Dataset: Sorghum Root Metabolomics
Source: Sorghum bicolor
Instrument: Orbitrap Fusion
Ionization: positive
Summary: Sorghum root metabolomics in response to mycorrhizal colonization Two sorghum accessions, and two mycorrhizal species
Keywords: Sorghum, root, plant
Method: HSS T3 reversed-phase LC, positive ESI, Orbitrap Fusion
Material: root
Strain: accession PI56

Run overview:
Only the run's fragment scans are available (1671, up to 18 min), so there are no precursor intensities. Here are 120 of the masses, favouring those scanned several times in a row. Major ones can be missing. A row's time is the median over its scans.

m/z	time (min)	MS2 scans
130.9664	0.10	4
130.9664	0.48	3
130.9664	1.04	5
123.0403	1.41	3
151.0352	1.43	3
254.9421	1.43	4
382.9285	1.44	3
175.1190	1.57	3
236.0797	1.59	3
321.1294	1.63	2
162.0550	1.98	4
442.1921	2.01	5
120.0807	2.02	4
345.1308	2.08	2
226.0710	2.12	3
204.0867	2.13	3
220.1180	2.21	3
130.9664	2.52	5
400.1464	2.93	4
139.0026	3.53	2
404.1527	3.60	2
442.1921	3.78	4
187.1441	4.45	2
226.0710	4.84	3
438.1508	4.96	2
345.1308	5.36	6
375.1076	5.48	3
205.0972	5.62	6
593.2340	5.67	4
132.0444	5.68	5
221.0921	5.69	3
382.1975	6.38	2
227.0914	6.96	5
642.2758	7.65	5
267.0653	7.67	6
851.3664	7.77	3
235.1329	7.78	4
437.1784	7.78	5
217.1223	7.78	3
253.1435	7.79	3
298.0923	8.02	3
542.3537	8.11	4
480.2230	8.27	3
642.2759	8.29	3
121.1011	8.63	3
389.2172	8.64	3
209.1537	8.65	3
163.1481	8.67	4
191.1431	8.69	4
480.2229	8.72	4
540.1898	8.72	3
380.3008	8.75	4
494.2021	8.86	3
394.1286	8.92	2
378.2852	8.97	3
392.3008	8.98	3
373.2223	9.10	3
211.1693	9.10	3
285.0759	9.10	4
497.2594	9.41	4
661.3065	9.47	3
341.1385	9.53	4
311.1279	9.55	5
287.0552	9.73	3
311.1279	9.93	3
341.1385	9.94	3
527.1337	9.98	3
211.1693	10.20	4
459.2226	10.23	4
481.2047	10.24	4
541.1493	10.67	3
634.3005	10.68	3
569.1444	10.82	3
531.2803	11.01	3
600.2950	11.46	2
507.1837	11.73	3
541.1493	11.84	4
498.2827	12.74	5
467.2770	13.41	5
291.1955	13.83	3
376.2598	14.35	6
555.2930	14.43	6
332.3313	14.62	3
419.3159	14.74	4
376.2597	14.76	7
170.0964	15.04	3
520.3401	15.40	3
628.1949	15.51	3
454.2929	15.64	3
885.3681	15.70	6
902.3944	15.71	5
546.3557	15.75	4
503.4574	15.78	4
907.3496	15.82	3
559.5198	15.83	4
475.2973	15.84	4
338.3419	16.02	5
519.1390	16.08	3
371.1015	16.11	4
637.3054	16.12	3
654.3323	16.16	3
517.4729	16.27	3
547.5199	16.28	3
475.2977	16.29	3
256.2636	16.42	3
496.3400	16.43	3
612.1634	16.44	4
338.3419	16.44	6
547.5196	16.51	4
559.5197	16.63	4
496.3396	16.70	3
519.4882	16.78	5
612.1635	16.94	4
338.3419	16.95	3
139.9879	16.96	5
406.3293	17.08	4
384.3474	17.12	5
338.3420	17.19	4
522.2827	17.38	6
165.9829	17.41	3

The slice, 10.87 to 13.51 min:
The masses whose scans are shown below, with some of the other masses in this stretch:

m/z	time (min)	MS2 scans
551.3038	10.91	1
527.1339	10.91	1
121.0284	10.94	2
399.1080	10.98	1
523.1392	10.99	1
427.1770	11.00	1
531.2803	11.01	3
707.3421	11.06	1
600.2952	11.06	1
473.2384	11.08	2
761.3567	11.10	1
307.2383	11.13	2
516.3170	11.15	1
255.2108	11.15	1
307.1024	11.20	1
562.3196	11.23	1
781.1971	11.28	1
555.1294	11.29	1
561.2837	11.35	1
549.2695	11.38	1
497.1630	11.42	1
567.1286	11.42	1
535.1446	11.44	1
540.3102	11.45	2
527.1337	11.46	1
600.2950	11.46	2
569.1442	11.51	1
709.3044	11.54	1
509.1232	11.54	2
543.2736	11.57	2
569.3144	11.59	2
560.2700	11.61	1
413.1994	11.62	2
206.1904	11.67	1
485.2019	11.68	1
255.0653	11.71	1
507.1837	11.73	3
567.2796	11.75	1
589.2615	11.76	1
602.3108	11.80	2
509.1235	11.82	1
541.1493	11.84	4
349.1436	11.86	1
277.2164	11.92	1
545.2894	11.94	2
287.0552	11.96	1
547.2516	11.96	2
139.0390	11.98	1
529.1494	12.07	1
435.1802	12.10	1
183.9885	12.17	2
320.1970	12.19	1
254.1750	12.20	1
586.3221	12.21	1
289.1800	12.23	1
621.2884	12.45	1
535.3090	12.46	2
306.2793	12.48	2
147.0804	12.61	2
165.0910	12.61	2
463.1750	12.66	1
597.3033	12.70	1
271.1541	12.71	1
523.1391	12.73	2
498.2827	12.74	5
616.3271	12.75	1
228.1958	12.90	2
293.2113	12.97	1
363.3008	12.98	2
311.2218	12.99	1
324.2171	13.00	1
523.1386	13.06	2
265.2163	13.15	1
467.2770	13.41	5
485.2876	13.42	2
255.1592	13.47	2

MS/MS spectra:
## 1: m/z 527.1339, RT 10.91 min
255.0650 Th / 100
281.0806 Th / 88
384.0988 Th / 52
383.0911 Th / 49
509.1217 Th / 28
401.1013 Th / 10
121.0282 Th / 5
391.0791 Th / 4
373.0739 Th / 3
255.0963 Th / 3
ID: Likely formula C30H22O9 ([M+H]+, ion C30H23O9+).

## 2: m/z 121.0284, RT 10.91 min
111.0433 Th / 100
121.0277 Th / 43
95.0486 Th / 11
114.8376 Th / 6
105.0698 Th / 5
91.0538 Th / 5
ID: The ion is C7H5O2+. Much of the strong signal is not assigned to this ion.

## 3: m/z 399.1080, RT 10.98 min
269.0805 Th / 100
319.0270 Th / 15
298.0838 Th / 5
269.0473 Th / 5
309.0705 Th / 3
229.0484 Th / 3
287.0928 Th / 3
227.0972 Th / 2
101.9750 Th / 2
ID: Best ion formula, uncertain: C21H19O8+. A better scan would help confirm this. Estimated probability 0.72.
Peak formulas, by exact mass:
269.0805 C16H13O4+

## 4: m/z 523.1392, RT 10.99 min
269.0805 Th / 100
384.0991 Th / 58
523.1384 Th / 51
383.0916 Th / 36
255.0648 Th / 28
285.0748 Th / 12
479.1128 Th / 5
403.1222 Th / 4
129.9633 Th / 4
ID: Best ion formula, uncertain: C31H23O8+. Estimated probability 0.62.
Peak formulas, by exact mass:
523.1384 C31H23O8+ precursor
285.0748 C16H13O5+
269.0805 C16H13O4+
255.0648 C15H11O4+

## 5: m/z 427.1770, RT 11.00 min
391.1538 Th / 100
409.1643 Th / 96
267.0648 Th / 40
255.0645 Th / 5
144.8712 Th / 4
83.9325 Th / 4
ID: Neutral losses: H2O to 409.1643, 2 H2O to 391.1538. Formula candidates: C25H23N4O3+ 0.55; C22H24FN4O4+ 0.16. The first would be C25H22N4O3 as [M+H]+. If C25H23N4O3+: assigned ions: 409.1643 C25H21N4O2+, 391.1538 C25H19N4O+. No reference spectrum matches.

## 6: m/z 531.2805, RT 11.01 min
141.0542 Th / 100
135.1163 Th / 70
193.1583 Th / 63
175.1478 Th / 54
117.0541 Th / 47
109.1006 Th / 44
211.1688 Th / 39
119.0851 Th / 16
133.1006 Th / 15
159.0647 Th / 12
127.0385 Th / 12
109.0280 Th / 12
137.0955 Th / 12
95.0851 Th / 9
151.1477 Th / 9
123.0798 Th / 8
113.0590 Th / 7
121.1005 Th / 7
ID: The ion is C26H43O11+. Estimated probability 0.99.
Peak formulas, by exact mass:
211.1688 C13H23O2+
193.1583 C13H21O+
175.1478 C13H19+
159.0647 C7H11O4+
151.1477 C11H19+
141.0542 C7H9O3+
137.0955 C9H13O+
135.1163 C10H15+
133.1006 C10H13+
127.0385 C6H7O3+
123.0798 C8H11O+
121.1005 C9H13+
119.0851 C9H11+
117.0541 C5H9O3+
113.0590 C6H9O2+
109.1006 C8H13+
109.0280 C6H5O2+
95.0851 C7H11+

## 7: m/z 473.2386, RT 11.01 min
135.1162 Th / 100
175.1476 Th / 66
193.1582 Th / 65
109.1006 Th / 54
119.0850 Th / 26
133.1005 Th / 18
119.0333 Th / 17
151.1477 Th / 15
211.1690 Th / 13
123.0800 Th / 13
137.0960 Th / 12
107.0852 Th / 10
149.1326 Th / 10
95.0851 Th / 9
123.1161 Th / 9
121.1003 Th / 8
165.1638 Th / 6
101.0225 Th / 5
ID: The ion is C23H37O10+. Estimated probability 0.99. Likely class: Fatty Acyls.
Peak formulas, by exact mass:
211.1690 C13H23O2+
193.1582 C13H21O+
175.1476 C13H19+
165.1638 C12H21+
151.1477 C11H19+
149.1326 C11H17+
137.0960 C9H13O+
135.1162 C10H15+
133.1005 C10H13+
123.1161 C9H15+
123.0800 C8H11O+
121.1003 C9H13+
119.0850 C9H11+
119.0333 C4H7O4+
109.1006 C8H13+
107.0852 C8H11+
101.0225 C4H5O3+
95.0851 C7H11+

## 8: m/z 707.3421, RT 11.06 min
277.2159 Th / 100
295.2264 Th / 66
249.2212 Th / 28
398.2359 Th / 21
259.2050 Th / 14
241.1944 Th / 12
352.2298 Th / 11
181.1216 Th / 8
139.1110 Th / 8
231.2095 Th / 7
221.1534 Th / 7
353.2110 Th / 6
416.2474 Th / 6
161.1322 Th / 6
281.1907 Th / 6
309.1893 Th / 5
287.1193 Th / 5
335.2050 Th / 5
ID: Fragments with one fitting formula: 161.1322 C12H17+, 139.1110 C9H15O+. No formula scored well. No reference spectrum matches.

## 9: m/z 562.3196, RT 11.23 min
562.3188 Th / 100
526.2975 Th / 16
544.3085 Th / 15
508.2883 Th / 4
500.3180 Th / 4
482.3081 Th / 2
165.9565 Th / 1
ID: No formula scored well. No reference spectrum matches.

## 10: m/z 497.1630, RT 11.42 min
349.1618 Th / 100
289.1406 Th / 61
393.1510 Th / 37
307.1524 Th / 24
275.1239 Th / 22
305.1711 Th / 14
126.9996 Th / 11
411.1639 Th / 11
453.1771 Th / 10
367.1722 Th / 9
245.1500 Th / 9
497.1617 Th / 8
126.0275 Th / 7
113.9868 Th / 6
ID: Likely formula C21H30O12 ([M+Na]+, ion C21H30NaO12+). Estimated probability 0.95.
Peak formulas, by exact mass:
497.1617 C21H30NaO12+ precursor
411.1639 C20H27O9+ loss of CH3NaO3
393.1510 C18H26NaO8+
307.1524 C17H23O5+
305.1711 C16H26NaO4+
289.1406 C15H22NaO4+
275.1239 C14H20NaO4+
245.1500 C14H22NaO2+
126.9996 C3H4NaO4+

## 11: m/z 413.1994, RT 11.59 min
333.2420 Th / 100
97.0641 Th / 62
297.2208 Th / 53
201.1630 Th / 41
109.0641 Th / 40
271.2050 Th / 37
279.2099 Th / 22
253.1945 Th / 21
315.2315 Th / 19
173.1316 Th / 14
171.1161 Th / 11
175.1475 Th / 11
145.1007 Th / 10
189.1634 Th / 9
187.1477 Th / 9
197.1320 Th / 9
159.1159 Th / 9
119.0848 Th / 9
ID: Likely formula C21H32O6S ([M+H]+, ion C21H33O6S+). Estimated probability 0.99.
Peak formulas, by exact mass:
271.2050 C19H27O+
253.1945 C19H25+
201.1630 C15H21+
197.1320 C15H17+
189.1634 C14H21+
187.1477 C14H19+
175.1475 C13H19+
173.1316 C13H17+
171.1161 C13H15+
159.1159 C12H15+
145.1007 C11H13+
119.0848 C9H11+
109.0641 C7H9O+
97.0641 C6H9O+

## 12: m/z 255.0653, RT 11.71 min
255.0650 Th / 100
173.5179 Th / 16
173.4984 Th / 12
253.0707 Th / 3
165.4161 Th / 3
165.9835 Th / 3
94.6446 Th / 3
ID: The ion is C15H11O4+. May be an in-source fragment.

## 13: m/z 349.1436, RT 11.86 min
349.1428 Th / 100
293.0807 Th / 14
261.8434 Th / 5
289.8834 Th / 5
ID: Best ion formula, uncertain: C22H21O4+.

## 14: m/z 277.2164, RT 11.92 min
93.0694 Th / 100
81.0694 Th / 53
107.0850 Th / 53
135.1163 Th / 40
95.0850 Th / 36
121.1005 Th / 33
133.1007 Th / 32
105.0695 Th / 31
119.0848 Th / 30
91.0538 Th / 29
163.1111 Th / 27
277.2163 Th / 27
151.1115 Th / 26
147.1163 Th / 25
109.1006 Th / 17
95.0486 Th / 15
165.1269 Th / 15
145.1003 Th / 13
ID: The ion is C18H29O2+. Estimated probability 1.00.
Peak formulas, by exact mass:
277.2163 C18H29O2+ precursor
165.1269 C11H17O+
163.1111 C11H15O+
151.1115 C10H15O+
147.1163 C11H15+
145.1003 C11H13+
135.1163 C10H15+
133.1007 C10H13+
121.1005 C9H13+
119.0848 C9H11+
109.1006 C8H13+
107.0850 C8H11+
105.0695 C8H9+
95.0850 C7H11+
95.0486 C6H7O+
93.0694 C7H9+
91.0538 C7H7+
81.0694 C6H9+

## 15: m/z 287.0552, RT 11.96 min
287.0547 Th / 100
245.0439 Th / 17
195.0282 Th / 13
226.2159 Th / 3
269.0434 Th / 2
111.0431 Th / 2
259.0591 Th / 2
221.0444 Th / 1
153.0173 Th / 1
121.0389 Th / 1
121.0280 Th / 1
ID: The ion is C15H11O6+. Estimated probability 1.00. Likely class: Coumarins and derivatives.
Peak formulas, by exact mass:
287.0547 C15H11O6+ precursor
269.0434 C15H9O5+ loss of H2O
259.0591 C14H11O5+ loss of CO
245.0439 C13H9O5+ loss of C2H2O
221.0444 C11H9O5+ loss of C4H2O
195.0282 C9H7O5+ loss of C6H4O
153.0173 C7H5O4+
121.0280 C7H5O2+

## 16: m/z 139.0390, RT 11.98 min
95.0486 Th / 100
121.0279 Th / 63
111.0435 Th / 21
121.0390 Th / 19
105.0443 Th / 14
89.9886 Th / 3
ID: Likely formula C7H6O3 ([M+H]+, ion C7H7O3+). Estimated probability 1.00. Likely class: Benzene and substituted derivatives.
Ranked candidates for C7H6O3 [M+H]+:
4-Hydroxybenzoic acid, O=C(O)c1ccc(O)cc1: 23%
3-hydroxybenzoic acid, O=C(O)c1cccc(O)c1: 12%
Salicylic acid, O=C(O)c1ccccc1O: 3%
something else: 62%
Peak formulas, by exact mass:
121.0279 C7H5O2+ loss of H2O
111.0435 C6H7O2+ loss of CO
95.0486 C6H7O+ loss of CO2

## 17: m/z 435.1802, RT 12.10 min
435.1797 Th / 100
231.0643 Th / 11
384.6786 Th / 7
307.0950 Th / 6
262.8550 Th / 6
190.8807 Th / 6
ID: Best ion formula, uncertain: C26H27O6+.

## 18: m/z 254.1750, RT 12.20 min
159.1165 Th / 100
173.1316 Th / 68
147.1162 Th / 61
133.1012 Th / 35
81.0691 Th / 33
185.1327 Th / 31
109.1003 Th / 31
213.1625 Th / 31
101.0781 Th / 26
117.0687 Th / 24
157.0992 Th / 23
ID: Best ion formula, uncertain: C14H24NO3+. Estimated probability 0.73.
Peak formulas, by exact mass:
173.1316 C13H17+
159.1165 C12H15+
147.1162 C11H15+
133.1012 C10H13+
117.0687 C9H9+
109.1003 C8H13+
81.0691 C6H9+

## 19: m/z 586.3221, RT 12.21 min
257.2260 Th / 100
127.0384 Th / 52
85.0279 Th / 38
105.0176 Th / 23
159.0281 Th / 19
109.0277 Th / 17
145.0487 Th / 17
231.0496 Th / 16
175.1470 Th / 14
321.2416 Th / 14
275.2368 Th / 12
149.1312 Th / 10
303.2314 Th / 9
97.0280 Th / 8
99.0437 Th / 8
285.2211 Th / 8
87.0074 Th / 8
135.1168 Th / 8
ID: Likely formula C29H44O11 ([M+NH4]+, ion C29H48NO11+). Estimated probability 0.97.
Peak formulas, by exact mass:
321.2416 C20H33O3+
303.2314 C20H31O2+
257.2260 C19H29+
231.0496 C9H11O7+
175.1470 C13H19+
159.0281 C6H7O5+
149.1312 C11H17+
145.0487 C6H9O4+
135.1168 C10H15+
127.0384 C6H7O3+
109.0277 C6H5O2+
105.0176 C3H5O4+
99.0437 C5H7O2+
97.0280 C5H5O2+
87.0074 C3H3O3+
85.0279 C4H5O2+

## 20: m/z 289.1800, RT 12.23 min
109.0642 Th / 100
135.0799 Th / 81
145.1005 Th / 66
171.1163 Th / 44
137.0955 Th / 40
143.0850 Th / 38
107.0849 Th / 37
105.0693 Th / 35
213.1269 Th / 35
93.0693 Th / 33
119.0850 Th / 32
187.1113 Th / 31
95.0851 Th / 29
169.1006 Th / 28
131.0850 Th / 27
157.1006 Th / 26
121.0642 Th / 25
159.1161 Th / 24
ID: The ion is C18H25O3+. Estimated probability 1.00.
Peak formulas, by exact mass:
213.1269 C15H17O+ loss of C3H8O2
187.1113 C13H15O+
171.1163 C13H15+
169.1006 C13H13+
159.1161 C12H15+
157.1006 C12H13+
145.1005 C11H13+
143.0850 C11H11+
137.0955 C9H13O+
135.0799 C9H11O+
131.0850 C10H11+
121.0642 C8H9O+
119.0850 C9H11+
109.0642 C7H9O+
107.0849 C8H11+
105.0693 C8H9+
95.0851 C7H11+
93.0693 C7H9+

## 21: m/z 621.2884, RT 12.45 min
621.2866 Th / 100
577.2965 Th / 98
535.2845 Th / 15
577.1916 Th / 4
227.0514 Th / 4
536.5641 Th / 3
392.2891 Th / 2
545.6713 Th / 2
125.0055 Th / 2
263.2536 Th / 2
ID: Likely formula C30H46O12 ([M+Na]+, ion C30H46NaO12+). Estimated probability 0.95.
Peak formulas, by exact mass:
621.2866 C30H46NaO12+ precursor
577.2965 C29H46NaO10+ loss of CO2
535.2845 C27H44NaO9+ loss of C3H2O3

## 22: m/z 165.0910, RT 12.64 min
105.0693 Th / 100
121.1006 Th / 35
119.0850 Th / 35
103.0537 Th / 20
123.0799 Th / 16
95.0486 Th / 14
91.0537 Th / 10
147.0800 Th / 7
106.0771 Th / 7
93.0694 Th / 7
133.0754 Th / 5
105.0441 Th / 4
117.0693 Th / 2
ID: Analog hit: 6-Methylcoumarin | Cc1ccc2oc(=O)ccc2c1 | [M+H]+ | delta +4.0313 | +H4. Formula C10H12O2, [M+H]+. Likely change: four more hydrogens. Treat the relationship as a lead only.
Peak formulas, by exact mass:
121.1006 C9H13+ loss of CO2
119.0850 C9H11+ loss of CH2O2
117.0693 C9H9+ loss of CH4O2
105.0693 C8H9+ loss of C2H4O2
103.0537 C8H7+ loss of C2H6O2
95.0486 C6H7O+ loss of C4H6O
91.0537 C7H7+ loss of C3H6O2

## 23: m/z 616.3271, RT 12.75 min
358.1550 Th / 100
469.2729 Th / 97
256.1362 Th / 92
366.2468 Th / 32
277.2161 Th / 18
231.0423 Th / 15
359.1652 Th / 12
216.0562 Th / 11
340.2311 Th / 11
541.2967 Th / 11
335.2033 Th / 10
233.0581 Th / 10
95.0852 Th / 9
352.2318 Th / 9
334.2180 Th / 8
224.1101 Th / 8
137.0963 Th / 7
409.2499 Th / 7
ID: Fragments with one fitting formula: 95.0852 C7H11+. No formula scored well. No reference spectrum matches.

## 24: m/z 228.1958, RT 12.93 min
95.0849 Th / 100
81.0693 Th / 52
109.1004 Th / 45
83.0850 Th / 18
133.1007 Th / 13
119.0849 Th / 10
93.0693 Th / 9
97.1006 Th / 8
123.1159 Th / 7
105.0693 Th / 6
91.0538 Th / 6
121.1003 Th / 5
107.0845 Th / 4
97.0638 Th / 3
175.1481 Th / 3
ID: The ion is C13H26NO2+. Estimated probability 1.00.
Peak formulas, by exact mass:
133.1007 C10H13+
123.1159 C9H15+
121.1003 C9H13+
119.0849 C9H11+
109.1004 C8H13+
107.0845 C8H11+
105.0693 C8H9+
97.1006 C7H13+
95.0849 C7H11+
93.0693 C7H9+
91.0538 C7H7+
83.0850 C6H11+
81.0693 C6H9+

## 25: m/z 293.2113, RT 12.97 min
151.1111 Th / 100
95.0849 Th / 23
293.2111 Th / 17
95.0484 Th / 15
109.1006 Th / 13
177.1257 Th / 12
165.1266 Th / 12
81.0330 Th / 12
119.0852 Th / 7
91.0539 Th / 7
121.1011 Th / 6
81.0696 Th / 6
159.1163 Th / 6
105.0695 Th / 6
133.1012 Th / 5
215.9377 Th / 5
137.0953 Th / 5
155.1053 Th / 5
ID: The ion is C18H29O3+. Estimated probability 1.00.
Ranked candidates for C18H28O3 [M+H]+:
CCCCCc1ccc(C=CCCCCCCC(=O)O)o1 (in silico): 12%
something else: 88%
Peak formulas, by exact mass:
293.2111 C18H29O3+ precursor
177.1257 C12H17O+
165.1266 C11H17O+
159.1163 C12H15+
155.1053 C9H15O2+
151.1111 C10H15O+
137.0953 C9H13O+
133.1012 C10H13+
121.1011 C9H13+
119.0852 C9H11+
109.1006 C8H13+
105.0695 C8H9+
95.0849 C7H11+
95.0484 C6H7O+
91.0539 C7H7+
81.0696 C6H9+
81.0330 C5H5O+

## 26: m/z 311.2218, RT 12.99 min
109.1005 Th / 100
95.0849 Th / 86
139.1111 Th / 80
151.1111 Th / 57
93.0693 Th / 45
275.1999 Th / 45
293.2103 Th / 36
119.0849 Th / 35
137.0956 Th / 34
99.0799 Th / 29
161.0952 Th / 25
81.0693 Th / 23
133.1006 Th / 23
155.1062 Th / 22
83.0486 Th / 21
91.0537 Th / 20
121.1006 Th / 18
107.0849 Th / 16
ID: The ion is C18H31O4+. Estimated probability 1.00.
Peak formulas, by exact mass:
293.2103 C18H29O3+ loss of H2O
275.1999 C18H27O2+ loss of 2 H2O
161.0952 C11H13O+
155.1062 C9H15O2+
151.1111 C10H15O+
139.1111 C9H15O+
137.0956 C9H13O+
133.1006 C10H13+
121.1006 C9H13+
119.0849 C9H11+
109.1005 C8H13+
107.0849 C8H11+
99.0799 C6H11O+
95.0849 C7H11+
93.0693 C7H9+
91.0537 C7H7+
83.0486 C5H7O+
81.0693 C6H9+

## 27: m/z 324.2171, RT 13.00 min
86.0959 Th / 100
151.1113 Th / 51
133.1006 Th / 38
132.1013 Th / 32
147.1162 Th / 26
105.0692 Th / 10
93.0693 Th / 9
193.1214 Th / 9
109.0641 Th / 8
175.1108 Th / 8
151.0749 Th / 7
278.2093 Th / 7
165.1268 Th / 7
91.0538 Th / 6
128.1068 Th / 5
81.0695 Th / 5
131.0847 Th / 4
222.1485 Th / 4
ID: C18H29NO4, [M+H]+: JA-L-Ile or an isomer (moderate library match). C(C)(CC)C(NC(=O)CC1CCC(=O)C1CC=CCC)C(=O)O.
Peak formulas, by exact mass:
278.2093 C17H28NO2+ loss of CH2O2
222.1485 C13H20NO2+
193.1214 C12H17O2+
175.1108 C12H15O+
165.1268 C11H17O+
151.1113 C10H15O+
147.1162 C11H15+
133.1006 C10H13+
132.1013 C6H14NO2+
131.0847 C10H11+
128.1068 C7H14NO+
109.0641 C7H9O+
105.0692 C8H9+
93.0693 C7H9+
91.0538 C7H7+
86.0959 C5H12N+
81.0695 C6H9+

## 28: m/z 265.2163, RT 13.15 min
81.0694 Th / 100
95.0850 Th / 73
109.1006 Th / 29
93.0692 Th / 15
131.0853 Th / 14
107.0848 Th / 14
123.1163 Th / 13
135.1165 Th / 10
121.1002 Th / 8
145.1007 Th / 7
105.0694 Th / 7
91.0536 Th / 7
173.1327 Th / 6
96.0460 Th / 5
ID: The ion is C17H29O2+. Estimated probability 1.00.
Peak formulas, by exact mass:
145.1007 C11H13+
135.1165 C10H15+
131.0853 C10H11+
123.1163 C9H15+
121.1002 C9H13+
109.1006 C8H13+
107.0848 C8H11+
105.0694 C8H9+
95.0850 C7H11+
93.0692 C7H9+
91.0536 C7H7+
81.0694 C6H9+

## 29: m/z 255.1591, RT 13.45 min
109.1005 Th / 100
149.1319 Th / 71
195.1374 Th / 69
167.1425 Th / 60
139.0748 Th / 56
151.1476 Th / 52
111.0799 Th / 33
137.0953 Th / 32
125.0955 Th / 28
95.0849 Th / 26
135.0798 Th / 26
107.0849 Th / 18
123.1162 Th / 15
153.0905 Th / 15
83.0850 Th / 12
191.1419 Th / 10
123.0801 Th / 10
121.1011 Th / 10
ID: The ion is C14H23O4+. Estimated probability 1.00.
Peak formulas, by exact mass:
195.1374 C12H19O2+ loss of C2H4O2
191.1419 C13H19O+ loss of CH2O2 + H2O
167.1425 C11H19O+ loss of C3H4O3
153.0905 C9H13O2+
151.1476 C11H19+
149.1319 C11H17+
139.0748 C8H11O2+
137.0953 C9H13O+
135.0798 C9H11O+
125.0955 C8H13O+
123.1162 C9H15+
123.0801 C8H11O+
121.1011 C9H13+
111.0799 C7H11O+
109.1005 C8H13+
107.0849 C8H11+
95.0849 C7H11+
83.0850 C6H11+

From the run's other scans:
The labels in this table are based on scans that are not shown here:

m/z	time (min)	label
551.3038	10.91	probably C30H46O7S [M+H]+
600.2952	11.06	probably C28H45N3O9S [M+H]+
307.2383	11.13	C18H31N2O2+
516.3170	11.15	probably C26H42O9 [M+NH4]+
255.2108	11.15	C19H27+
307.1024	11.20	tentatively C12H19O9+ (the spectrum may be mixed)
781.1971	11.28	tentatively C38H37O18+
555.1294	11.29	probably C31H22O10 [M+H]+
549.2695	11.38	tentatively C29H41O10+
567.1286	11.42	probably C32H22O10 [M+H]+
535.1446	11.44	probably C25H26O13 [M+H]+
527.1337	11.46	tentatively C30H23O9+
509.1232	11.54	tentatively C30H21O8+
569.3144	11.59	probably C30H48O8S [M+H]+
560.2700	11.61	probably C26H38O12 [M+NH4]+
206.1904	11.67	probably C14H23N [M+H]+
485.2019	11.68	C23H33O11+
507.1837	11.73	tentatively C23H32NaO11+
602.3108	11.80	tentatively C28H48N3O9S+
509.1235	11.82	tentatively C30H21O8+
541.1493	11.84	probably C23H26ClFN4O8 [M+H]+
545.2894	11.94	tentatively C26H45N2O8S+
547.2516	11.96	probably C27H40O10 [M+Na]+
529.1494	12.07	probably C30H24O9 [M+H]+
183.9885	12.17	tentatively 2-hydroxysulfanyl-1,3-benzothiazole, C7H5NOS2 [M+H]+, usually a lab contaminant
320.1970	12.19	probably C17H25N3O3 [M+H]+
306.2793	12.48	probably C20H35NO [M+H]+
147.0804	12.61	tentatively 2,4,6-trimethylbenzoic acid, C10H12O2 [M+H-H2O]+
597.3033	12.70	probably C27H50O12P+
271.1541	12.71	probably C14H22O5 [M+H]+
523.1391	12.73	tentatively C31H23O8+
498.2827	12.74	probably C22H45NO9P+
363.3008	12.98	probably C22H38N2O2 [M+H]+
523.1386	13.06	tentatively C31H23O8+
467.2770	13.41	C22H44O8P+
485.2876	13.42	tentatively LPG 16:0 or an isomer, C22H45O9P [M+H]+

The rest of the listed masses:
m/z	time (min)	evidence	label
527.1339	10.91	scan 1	probably C30H22O9 [M+H]+
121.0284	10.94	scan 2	probably C7H5O2+ (the spectrum may be mixed)
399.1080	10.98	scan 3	tentatively C21H19O8+
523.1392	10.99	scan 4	tentatively C31H23O8+
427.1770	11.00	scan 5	not assigned
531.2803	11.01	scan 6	C26H43O11+
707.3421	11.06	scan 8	not assigned
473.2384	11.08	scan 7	C23H37O10+
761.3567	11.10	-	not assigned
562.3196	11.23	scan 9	not assigned
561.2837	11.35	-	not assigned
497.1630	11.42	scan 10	probably C21H30O12 [M+Na]+
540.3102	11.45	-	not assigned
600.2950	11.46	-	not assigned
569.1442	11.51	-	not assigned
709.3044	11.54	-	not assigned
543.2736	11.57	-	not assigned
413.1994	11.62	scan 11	probably C21H32O6S [M+H]+
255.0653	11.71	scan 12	probably C15H11O4+
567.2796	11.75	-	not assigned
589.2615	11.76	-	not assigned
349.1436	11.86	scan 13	tentatively C22H21O4+
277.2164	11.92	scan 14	C18H29O2+
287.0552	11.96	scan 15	C15H11O6+
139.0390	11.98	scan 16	probably C7H6O3 [M+H]+
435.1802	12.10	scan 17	tentatively C26H27O6+
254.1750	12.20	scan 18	tentatively C14H24NO3+
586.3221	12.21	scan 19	probably C29H44O11 [M+NH4]+
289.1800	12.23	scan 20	C18H25O3+
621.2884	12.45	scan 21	probably C30H46O12 [M+Na]+
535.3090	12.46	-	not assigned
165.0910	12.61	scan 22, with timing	probably [M+H]+ of the molecule that gives 147.0804 (tentatively 2,4,6-trimethylbenzoic acid)
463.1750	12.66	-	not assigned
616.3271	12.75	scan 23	not assigned
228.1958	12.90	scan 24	C13H26NO2+
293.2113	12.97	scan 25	C18H29O3+
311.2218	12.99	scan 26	C18H31O4+
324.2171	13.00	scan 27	tentatively JA-L-Ile or an isomer, C18H29NO4 [M+H]+
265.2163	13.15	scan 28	C17H29O2+
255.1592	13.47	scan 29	C14H23O4+

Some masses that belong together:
- At 12.61 min, 2 masses probably come from one molecule, tentatively 2,4,6-trimethylbenzoic acid (C10H12O2): 147.0804 [M+H-H2O]+ and 165.0910 [M+H]+.